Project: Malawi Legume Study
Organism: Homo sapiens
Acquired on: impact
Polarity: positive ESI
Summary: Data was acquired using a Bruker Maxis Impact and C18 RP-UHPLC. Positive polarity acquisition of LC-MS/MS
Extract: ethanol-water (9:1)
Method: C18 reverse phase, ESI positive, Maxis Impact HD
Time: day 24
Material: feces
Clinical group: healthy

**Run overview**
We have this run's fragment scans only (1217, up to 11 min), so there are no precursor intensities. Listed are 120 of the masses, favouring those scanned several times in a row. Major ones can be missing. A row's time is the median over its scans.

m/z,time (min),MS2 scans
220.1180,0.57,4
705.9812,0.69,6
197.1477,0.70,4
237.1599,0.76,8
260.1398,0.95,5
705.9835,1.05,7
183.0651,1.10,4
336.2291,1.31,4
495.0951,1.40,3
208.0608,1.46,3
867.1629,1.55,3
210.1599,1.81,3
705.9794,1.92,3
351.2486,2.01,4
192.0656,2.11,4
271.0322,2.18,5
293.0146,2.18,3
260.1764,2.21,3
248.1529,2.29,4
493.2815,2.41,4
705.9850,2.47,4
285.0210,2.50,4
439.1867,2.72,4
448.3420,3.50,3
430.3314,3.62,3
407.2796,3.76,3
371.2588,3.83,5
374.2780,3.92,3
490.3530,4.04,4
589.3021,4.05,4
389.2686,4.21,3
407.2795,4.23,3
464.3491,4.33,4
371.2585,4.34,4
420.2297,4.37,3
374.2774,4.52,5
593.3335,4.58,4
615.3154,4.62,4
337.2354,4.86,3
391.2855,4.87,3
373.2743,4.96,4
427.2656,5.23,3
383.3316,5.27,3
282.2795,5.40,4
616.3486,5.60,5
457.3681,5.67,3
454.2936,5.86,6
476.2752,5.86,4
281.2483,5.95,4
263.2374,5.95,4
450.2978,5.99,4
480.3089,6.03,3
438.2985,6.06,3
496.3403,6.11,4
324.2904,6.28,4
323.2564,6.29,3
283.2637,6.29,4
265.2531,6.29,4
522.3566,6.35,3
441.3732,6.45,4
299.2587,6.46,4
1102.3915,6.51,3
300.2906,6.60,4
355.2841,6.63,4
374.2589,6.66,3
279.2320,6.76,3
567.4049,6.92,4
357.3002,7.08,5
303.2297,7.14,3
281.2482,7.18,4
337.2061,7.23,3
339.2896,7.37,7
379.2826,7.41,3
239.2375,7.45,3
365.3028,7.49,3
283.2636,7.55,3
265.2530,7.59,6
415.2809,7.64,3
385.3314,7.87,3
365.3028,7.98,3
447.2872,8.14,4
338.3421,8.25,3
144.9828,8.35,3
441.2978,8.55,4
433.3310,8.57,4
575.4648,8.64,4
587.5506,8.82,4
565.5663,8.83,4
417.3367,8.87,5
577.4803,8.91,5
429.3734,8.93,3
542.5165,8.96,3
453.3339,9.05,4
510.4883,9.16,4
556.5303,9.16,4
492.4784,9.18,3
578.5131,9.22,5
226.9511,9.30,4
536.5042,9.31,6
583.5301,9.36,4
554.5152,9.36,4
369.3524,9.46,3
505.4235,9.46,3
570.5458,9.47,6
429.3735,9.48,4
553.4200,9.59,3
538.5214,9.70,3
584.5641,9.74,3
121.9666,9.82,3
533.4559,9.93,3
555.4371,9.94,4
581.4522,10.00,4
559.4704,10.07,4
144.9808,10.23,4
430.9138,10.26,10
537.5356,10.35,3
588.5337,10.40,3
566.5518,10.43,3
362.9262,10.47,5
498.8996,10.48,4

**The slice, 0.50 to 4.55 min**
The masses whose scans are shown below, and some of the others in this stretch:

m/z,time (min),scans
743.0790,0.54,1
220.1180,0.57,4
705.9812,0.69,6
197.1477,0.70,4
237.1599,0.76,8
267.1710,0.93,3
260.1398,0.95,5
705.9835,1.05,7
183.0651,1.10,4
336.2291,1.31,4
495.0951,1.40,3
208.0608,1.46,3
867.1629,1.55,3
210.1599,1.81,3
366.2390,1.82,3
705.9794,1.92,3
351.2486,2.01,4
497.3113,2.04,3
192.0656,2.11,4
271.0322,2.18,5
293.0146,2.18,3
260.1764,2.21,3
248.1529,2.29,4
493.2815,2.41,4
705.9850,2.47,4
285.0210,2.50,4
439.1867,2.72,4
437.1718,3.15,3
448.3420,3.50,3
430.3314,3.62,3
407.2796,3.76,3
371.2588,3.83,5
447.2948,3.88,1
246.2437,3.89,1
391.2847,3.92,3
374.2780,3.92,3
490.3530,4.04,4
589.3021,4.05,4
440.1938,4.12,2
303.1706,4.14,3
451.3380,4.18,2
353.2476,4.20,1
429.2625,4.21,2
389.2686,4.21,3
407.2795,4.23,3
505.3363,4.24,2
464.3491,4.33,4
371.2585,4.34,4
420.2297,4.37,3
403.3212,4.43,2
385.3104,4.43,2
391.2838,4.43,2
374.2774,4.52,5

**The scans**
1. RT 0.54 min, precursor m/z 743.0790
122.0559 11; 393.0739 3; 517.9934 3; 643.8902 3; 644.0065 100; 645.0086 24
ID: Ranked ion formulas (unconfirmed): C19H28N4O25P+, score 0.16.

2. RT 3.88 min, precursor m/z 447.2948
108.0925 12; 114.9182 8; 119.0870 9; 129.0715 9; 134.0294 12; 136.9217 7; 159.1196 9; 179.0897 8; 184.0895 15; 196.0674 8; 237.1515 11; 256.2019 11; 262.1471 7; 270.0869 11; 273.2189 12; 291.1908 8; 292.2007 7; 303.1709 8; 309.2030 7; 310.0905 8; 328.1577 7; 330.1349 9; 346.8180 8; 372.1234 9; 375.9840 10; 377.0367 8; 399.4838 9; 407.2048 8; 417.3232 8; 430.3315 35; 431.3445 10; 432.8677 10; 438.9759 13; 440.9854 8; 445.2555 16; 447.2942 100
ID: Ion formula probably C21H44NaO8+. This ion alone may not settle the call.

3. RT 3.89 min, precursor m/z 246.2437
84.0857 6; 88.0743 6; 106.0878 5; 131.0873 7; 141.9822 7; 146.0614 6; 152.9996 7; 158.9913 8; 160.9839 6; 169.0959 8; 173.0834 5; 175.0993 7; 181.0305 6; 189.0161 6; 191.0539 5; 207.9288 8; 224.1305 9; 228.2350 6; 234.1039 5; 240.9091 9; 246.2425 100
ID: Ion formula probably C14H32NO2+. A better scan would help confirm this.

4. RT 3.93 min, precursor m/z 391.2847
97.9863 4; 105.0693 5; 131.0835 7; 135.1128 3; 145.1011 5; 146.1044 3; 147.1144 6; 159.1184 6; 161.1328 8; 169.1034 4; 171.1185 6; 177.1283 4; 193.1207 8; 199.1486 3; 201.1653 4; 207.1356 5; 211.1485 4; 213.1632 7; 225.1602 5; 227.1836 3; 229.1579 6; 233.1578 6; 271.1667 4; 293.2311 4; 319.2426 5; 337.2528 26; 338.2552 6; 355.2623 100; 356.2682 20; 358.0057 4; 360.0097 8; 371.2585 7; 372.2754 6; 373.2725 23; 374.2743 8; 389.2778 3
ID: Ion formula C24H39O4+; adduct and structure open. A better scan would help confirm this.
Peak formulas, by exact mass:
m/z 105.0693 C8H9+
m/z 145.1011 C11H13+
m/z 161.1328 C12H17+
m/z 213.1632 C16H21+
m/z 229.1579 C16H21O+
m/z 319.2426 C24H31+
m/z 337.2528 C24H33O+
m/z 355.2623 C24H35O2+
m/z 373.2725 C24H37O3+

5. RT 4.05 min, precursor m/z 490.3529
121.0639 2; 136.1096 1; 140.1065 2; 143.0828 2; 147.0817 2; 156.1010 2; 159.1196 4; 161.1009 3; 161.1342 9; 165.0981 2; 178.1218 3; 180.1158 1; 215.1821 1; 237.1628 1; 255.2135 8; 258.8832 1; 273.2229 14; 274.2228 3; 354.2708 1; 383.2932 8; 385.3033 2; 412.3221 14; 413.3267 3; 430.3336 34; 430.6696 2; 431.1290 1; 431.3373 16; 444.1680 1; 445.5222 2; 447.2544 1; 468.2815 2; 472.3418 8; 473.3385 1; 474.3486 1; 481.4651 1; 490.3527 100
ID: C29H48NO5+; most likely C29H47NO5 as [M+H]+. No structure assigned. Likely class: Steroids and steroid derivatives. A better scan would help confirm this.
Peak formulas, by exact mass:
m/z 121.0639 C8H9O+
m/z 140.1065 C8H14NO+
m/z 156.1010 C8H14NO2+
m/z 178.1218 C11H16NO+
m/z 237.1628 C18H21+
m/z 383.2932 C26H39O2+
m/z 412.3221 C27H42NO2+
m/z 430.3336 C27H44NO3+
m/z 472.3418 C29H46NO4+
m/z 490.3527 C29H48NO5+ (precursor)

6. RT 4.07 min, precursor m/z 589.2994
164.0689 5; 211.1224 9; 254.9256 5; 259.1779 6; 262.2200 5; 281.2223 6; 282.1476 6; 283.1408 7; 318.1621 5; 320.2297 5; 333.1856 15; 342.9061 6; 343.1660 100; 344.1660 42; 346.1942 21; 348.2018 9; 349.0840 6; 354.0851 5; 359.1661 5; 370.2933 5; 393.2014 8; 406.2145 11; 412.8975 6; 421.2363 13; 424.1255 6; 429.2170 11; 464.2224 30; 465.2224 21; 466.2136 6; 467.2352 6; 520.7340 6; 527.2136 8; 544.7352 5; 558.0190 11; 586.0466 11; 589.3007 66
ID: C33H41N4O6+; most likely C33H40N4O6 as [M+H]+. No structure assigned. A better scan would help confirm this.
Chance of each structure for C33H40N4O6 [M+H]+:
C=CC1=C(C)C(CC2=NC(=Cc3[nH]c(CC4NC(=O)C(C)=C4CC)c(C)c3CCC(=O)O)C(CCC(=O)O)=C2C)NC1=O (0.28)
C=CC1=C(C)C(=O)NC1CC1=NC(=Cc2[nH]c(CC3NC(=O)C(CC)=C3C)c(C)c2CCC(=O)O)C(CCC(=O)O)=C1C (0.04)
not listed (0.68)
Peak formulas, by exact mass:
m/z 211.1224 C14H15N2+
m/z 281.2223 C16H29N2O2+
m/z 282.1476 C18H20NO2+
m/z 283.1408 C12H19N4O4+
m/z 333.1856 C23H25O2+
m/z 343.1660 C19H23N2O4+
m/z 344.1660 C23H22NO2+
m/z 346.1942 C24H26O2+•
m/z 393.2014 C20H29N2O6+
m/z 429.2170 C27H29N2O3+
m/z 464.2224 C31H30NO3+
m/z 589.3007 C33H41N4O6+ (precursor)

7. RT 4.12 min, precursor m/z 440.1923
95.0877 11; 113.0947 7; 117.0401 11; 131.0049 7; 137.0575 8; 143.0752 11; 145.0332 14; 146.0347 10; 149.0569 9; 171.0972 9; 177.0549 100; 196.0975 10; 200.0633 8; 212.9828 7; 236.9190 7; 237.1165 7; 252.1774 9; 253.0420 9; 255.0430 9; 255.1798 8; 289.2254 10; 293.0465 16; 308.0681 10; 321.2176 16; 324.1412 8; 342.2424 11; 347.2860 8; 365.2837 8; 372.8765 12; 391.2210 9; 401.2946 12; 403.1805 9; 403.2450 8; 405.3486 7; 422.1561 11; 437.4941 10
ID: Ion formula probably C21H30NO9+.

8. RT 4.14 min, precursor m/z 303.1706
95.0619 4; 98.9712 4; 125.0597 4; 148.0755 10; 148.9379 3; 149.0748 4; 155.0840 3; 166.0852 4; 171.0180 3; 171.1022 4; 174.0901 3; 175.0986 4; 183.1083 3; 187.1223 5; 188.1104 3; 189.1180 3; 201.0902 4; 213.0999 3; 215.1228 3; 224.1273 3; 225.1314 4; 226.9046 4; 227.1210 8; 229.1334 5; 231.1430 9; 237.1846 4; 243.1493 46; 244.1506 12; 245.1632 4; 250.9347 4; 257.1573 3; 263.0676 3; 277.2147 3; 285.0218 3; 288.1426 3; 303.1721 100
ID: Mass differences fit C2H4O2 to 243.1493. Low-mass fragments fit 171.1022 C9H15O3+, 125.0597 C7H9O2+. Ranked ion formulas (unconfirmed): C17H23N2O3+, score 0.24.

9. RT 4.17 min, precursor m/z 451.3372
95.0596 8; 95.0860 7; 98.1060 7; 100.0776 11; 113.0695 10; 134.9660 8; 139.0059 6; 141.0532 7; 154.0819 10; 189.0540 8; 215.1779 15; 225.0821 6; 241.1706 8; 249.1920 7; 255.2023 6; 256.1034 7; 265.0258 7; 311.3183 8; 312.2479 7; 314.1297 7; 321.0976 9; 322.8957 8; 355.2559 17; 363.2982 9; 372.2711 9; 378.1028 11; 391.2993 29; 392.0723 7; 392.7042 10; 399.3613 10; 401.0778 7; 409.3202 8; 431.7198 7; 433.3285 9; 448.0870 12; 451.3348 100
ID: Low-mass fragments fit 95.0860 C7H11+, 95.0596 C5H7N2+.

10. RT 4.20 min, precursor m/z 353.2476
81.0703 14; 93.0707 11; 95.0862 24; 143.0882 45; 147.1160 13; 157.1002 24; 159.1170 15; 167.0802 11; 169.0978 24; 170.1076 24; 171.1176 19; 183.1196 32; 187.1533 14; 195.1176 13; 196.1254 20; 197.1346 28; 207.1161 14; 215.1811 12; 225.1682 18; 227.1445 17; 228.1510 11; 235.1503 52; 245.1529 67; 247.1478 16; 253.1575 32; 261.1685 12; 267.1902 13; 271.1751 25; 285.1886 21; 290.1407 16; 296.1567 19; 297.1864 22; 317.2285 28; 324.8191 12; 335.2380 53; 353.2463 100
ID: Ion formula probably C24H33O2+.

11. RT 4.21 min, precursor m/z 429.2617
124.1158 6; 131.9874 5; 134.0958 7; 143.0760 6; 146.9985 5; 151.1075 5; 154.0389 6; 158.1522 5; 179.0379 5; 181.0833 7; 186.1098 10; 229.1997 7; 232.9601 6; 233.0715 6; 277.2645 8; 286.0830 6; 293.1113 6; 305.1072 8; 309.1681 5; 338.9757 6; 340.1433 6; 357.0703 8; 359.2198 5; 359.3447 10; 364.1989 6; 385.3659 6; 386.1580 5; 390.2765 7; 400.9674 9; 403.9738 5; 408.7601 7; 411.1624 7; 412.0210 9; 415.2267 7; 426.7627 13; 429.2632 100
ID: Ion formula probably C24H38NaO5+. A better scan would help confirm this.

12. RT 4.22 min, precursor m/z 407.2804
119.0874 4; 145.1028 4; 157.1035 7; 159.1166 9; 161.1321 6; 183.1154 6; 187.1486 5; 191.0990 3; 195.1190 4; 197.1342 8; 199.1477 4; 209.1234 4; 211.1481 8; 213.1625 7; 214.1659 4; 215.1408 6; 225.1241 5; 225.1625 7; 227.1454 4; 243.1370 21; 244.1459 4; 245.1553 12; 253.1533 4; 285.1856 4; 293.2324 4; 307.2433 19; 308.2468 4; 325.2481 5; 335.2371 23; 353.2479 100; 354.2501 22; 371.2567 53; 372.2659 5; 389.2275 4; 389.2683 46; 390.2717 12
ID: Tentative: 3-alpha-7-beta-12-keto (C24H38O5, [M+H]+), CC(CCC(=O)O)C1CCC2C3C(O)CC4CC(O)CCC4(C)C3CC(=O)C12C, or a close isomer. Belongs to Lipids and lipid-like molecules / Steroids and steroid derivatives.
Peak formulas, by exact mass:
m/z 159.1166 C12H15+
m/z 161.1321 C12H17+
m/z 199.1477 C15H19+
m/z 211.1481 C16H19+
m/z 213.1625 C16H21+
m/z 293.2324 C15H33O5+
m/z 307.2433 C23H31+
m/z 335.2371 C24H31O+
m/z 353.2479 C24H33O2+
m/z 389.2683 C24H37O4+

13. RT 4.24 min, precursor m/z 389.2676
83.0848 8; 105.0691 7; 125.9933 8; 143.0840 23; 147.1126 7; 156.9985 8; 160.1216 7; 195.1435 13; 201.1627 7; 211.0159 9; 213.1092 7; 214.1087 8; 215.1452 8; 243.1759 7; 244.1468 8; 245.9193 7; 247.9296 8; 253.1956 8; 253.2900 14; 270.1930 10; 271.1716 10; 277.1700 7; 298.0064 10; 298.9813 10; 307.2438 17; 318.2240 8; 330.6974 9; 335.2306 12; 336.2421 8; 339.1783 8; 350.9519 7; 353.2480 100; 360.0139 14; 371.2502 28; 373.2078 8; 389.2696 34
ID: Comes out with scan 12, and together they fit one molecule, C24H38O5, as [M+H]+ there and [M+H-H2O]+ here. The ion is then C24H37O4+.

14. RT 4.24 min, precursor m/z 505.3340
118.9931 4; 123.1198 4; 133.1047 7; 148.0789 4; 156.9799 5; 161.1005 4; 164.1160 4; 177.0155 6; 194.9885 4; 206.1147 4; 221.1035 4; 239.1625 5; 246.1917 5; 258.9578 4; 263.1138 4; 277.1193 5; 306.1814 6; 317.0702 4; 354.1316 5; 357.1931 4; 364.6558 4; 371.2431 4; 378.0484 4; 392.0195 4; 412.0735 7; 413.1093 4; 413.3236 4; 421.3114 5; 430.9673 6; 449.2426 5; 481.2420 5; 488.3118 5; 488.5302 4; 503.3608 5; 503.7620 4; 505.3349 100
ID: Ion formula probably C24H50NaO9+. This ion alone may not settle the call.

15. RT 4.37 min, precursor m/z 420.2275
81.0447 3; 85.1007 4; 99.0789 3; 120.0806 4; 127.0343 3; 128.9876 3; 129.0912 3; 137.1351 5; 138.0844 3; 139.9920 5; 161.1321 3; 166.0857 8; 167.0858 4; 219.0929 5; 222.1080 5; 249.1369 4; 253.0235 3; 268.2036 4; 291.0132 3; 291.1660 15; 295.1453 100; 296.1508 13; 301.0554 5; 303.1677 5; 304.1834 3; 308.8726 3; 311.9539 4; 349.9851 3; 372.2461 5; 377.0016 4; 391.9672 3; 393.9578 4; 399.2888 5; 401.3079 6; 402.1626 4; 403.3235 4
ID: Ion formula probably C25H30N3O3+.
Peak formulas, by exact mass:
m/z 120.0806 C8H10N+
m/z 166.0857 C9H12NO2+
m/z 295.1453 C18H19N2O2+

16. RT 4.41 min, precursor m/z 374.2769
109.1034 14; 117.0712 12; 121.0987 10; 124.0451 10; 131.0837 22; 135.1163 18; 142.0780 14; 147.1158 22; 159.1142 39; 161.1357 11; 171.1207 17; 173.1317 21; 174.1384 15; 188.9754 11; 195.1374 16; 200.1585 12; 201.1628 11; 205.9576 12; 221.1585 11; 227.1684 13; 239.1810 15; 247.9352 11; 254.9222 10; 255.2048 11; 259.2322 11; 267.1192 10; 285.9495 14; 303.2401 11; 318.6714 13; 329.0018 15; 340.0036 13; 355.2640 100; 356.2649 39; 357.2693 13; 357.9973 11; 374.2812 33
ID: Low-mass fragments fit 173.1317 C13H17+, 135.1163 C10H15+.

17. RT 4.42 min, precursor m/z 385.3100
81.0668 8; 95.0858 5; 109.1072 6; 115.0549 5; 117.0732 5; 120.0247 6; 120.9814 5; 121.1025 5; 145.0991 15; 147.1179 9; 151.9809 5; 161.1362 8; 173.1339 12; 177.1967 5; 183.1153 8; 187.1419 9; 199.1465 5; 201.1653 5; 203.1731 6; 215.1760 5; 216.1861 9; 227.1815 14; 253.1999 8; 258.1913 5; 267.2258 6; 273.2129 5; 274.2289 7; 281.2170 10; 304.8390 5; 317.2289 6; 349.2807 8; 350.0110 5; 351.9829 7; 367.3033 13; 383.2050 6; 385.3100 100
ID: Ion formula C26H41O2+; adduct and structure open. A better scan would help confirm this.

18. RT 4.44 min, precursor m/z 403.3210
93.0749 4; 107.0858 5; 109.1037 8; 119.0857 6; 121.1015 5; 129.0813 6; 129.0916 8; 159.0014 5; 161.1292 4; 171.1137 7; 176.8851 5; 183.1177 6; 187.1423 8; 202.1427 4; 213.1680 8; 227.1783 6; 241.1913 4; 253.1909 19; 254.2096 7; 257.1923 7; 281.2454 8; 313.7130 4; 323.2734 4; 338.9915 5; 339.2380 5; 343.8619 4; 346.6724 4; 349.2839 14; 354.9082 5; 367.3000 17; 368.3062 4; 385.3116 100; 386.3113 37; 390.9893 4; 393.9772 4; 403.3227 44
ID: Ion formula C26H43O3+; adduct and structure open. A better scan would help confirm this.
Peak formulas, by exact mass:
m/z 107.0858 C8H11+
m/z 119.0857 C9H11+
m/z 121.1015 C9H13+
m/z 129.0916 C7H13O2+
m/z 183.1177 C14H15+
m/z 227.1783 C17H23+
m/z 323.2734 C24H35+
m/z 367.3000 C26H39O+
m/z 385.3116 C26H41O2+
m/z 403.3227 C26H43O3+ (precursor)

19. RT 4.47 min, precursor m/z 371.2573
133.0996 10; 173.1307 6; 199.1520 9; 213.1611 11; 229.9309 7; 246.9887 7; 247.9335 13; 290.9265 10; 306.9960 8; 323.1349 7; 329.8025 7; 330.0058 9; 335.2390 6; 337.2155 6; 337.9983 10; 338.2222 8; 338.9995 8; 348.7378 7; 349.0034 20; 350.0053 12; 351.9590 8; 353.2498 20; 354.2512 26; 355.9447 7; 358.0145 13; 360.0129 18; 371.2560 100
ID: Ion formula probably C24H35O3+. A better scan would help confirm this.

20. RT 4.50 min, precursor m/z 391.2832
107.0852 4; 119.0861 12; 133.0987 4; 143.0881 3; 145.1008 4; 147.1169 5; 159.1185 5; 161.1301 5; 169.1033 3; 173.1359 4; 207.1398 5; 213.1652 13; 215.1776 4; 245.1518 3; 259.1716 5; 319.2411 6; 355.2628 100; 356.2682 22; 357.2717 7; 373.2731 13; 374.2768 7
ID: Likely cholic acid, CC(CCC(=O)O)C1CCC2C3C(O)CC4CC(O)CCC4(C)C3CC(O)C12C or a close isomer (C24H40O5, [M+H-H2O]+). Likely class: Steroids and steroid derivatives. A better scan would help confirm this.
Chance of each structure:
cholic acid, CC(CCC(=O)O)C1CCC2C3C(O)CC4CC(O)CCC4(C)C3CC(O)C12C as [M+H-H2O]+ (0.15)
3a,4b,12a-Trihydroxy-5b-cholanoic acid, CC(CCC(=O)O)C1CCC2C3CCC4C(O)C(O)CCC4(C)C3CC(O)C12C as [M+H-H2O]+ (0.05)
CC(CCC(=O)O)C1CCC2C3CCC4(O)CC(O)CCC4(C)C3CC(O)C12C as [M+H-H2O]+ (0.05)
3beta-Hydroxy-11-oxo-5beta-cholan-24-oic Acid, CC(CCC(=O)O)C1CCC2C3CCC4CC(O)CCC4(C)C3C(=O)CC12C as [M+H]+ (0.04)
6a,12a-Dihydroxylithocholic acid, CC(CCC(=O)O)C1CCC2C3CC(O)C4CC(O)CCC4(C)C3CC(O)C12C as [M+H-H2O]+ (0.04)
not listed (0.67)
Peak formulas, by exact mass:
m/z 119.0861 C9H11+
m/z 145.1008 C11H13+
m/z 147.1169 C11H15+
m/z 319.2411 C24H31+
m/z 355.2628 C24H35O2+
m/z 373.2731 C24H37O3+

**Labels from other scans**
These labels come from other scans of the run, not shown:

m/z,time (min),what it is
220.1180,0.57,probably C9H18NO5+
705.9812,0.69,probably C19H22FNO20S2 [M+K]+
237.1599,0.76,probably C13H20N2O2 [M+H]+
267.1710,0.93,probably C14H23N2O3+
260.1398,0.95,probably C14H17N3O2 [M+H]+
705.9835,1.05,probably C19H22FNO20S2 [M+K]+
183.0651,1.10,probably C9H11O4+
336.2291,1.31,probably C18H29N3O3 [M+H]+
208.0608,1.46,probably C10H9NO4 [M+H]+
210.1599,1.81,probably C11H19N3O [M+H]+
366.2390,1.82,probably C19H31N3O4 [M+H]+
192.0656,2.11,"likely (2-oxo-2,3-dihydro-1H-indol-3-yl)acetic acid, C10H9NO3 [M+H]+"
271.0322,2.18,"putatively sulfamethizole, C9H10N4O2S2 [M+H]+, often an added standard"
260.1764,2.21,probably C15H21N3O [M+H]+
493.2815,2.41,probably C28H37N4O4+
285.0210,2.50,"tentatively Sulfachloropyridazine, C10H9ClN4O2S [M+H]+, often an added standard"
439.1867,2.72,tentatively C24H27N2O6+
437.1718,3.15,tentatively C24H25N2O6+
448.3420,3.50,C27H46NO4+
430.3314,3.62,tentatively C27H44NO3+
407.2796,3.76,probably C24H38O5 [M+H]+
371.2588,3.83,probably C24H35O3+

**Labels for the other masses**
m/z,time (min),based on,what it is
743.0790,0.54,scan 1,unassigned
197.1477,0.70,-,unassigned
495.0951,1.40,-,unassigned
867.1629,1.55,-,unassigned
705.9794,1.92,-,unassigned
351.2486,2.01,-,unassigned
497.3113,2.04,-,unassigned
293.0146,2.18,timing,"probably [M+Na]+ of the molecule that gives 271.0322 (putatively sulfamethizole), often an added standard"
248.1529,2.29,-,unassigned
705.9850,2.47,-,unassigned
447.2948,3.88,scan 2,tentatively C21H44NaO8+
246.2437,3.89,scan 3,tentatively C14H32NO2+
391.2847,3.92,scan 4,probably C24H39O4+
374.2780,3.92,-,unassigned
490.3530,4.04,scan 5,probably C29H47NO5 [M+H]+
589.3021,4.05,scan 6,probably C33H40N4O6 [M+H]+
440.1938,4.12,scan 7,tentatively C21H30NO9+
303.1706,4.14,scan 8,unassigned
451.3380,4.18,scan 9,unassigned
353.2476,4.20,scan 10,tentatively C24H33O2+
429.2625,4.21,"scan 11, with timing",probably [M+Na]+ of the molecule that gives 407.2795 (tentatively 3-alpha-7-beta-12-keto or an isomer)
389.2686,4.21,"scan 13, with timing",probably [M+H-H2O]+ of the molecule that gives 407.2795 (tentatively 3-alpha-7-beta-12-keto or an isomer)
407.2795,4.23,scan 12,"tentatively 3-alpha-7-beta-12-keto or an isomer, C24H38O5 [M+H]+"
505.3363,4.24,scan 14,tentatively C24H50NaO9+
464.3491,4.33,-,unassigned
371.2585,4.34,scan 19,tentatively C24H35O3+
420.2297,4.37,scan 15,tentatively C25H30N3O3+
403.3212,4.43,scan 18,probably C26H43O3+
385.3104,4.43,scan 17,probably C26H41O2+
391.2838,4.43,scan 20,"likely cholic acid or an isomer, C24H40O5 [M+H-H2O]+"
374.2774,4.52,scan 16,unassigned

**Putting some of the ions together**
- At 2.18 min, 2 masses probably come from one molecule, putatively sulfamethizole (C9H10N4O2S2), often an added standard: 271.0322 [M+H]+ and 293.0146 [M+Na]+.
- At 4.23 min, 3 masses probably come from one molecule, tentatively 3-alpha-7-beta-12-keto or an isomer (C24H38O5): 407.2795 [M+H]+, 429.2625 [M+Na]+ and 389.2686 [M+H-H2O]+.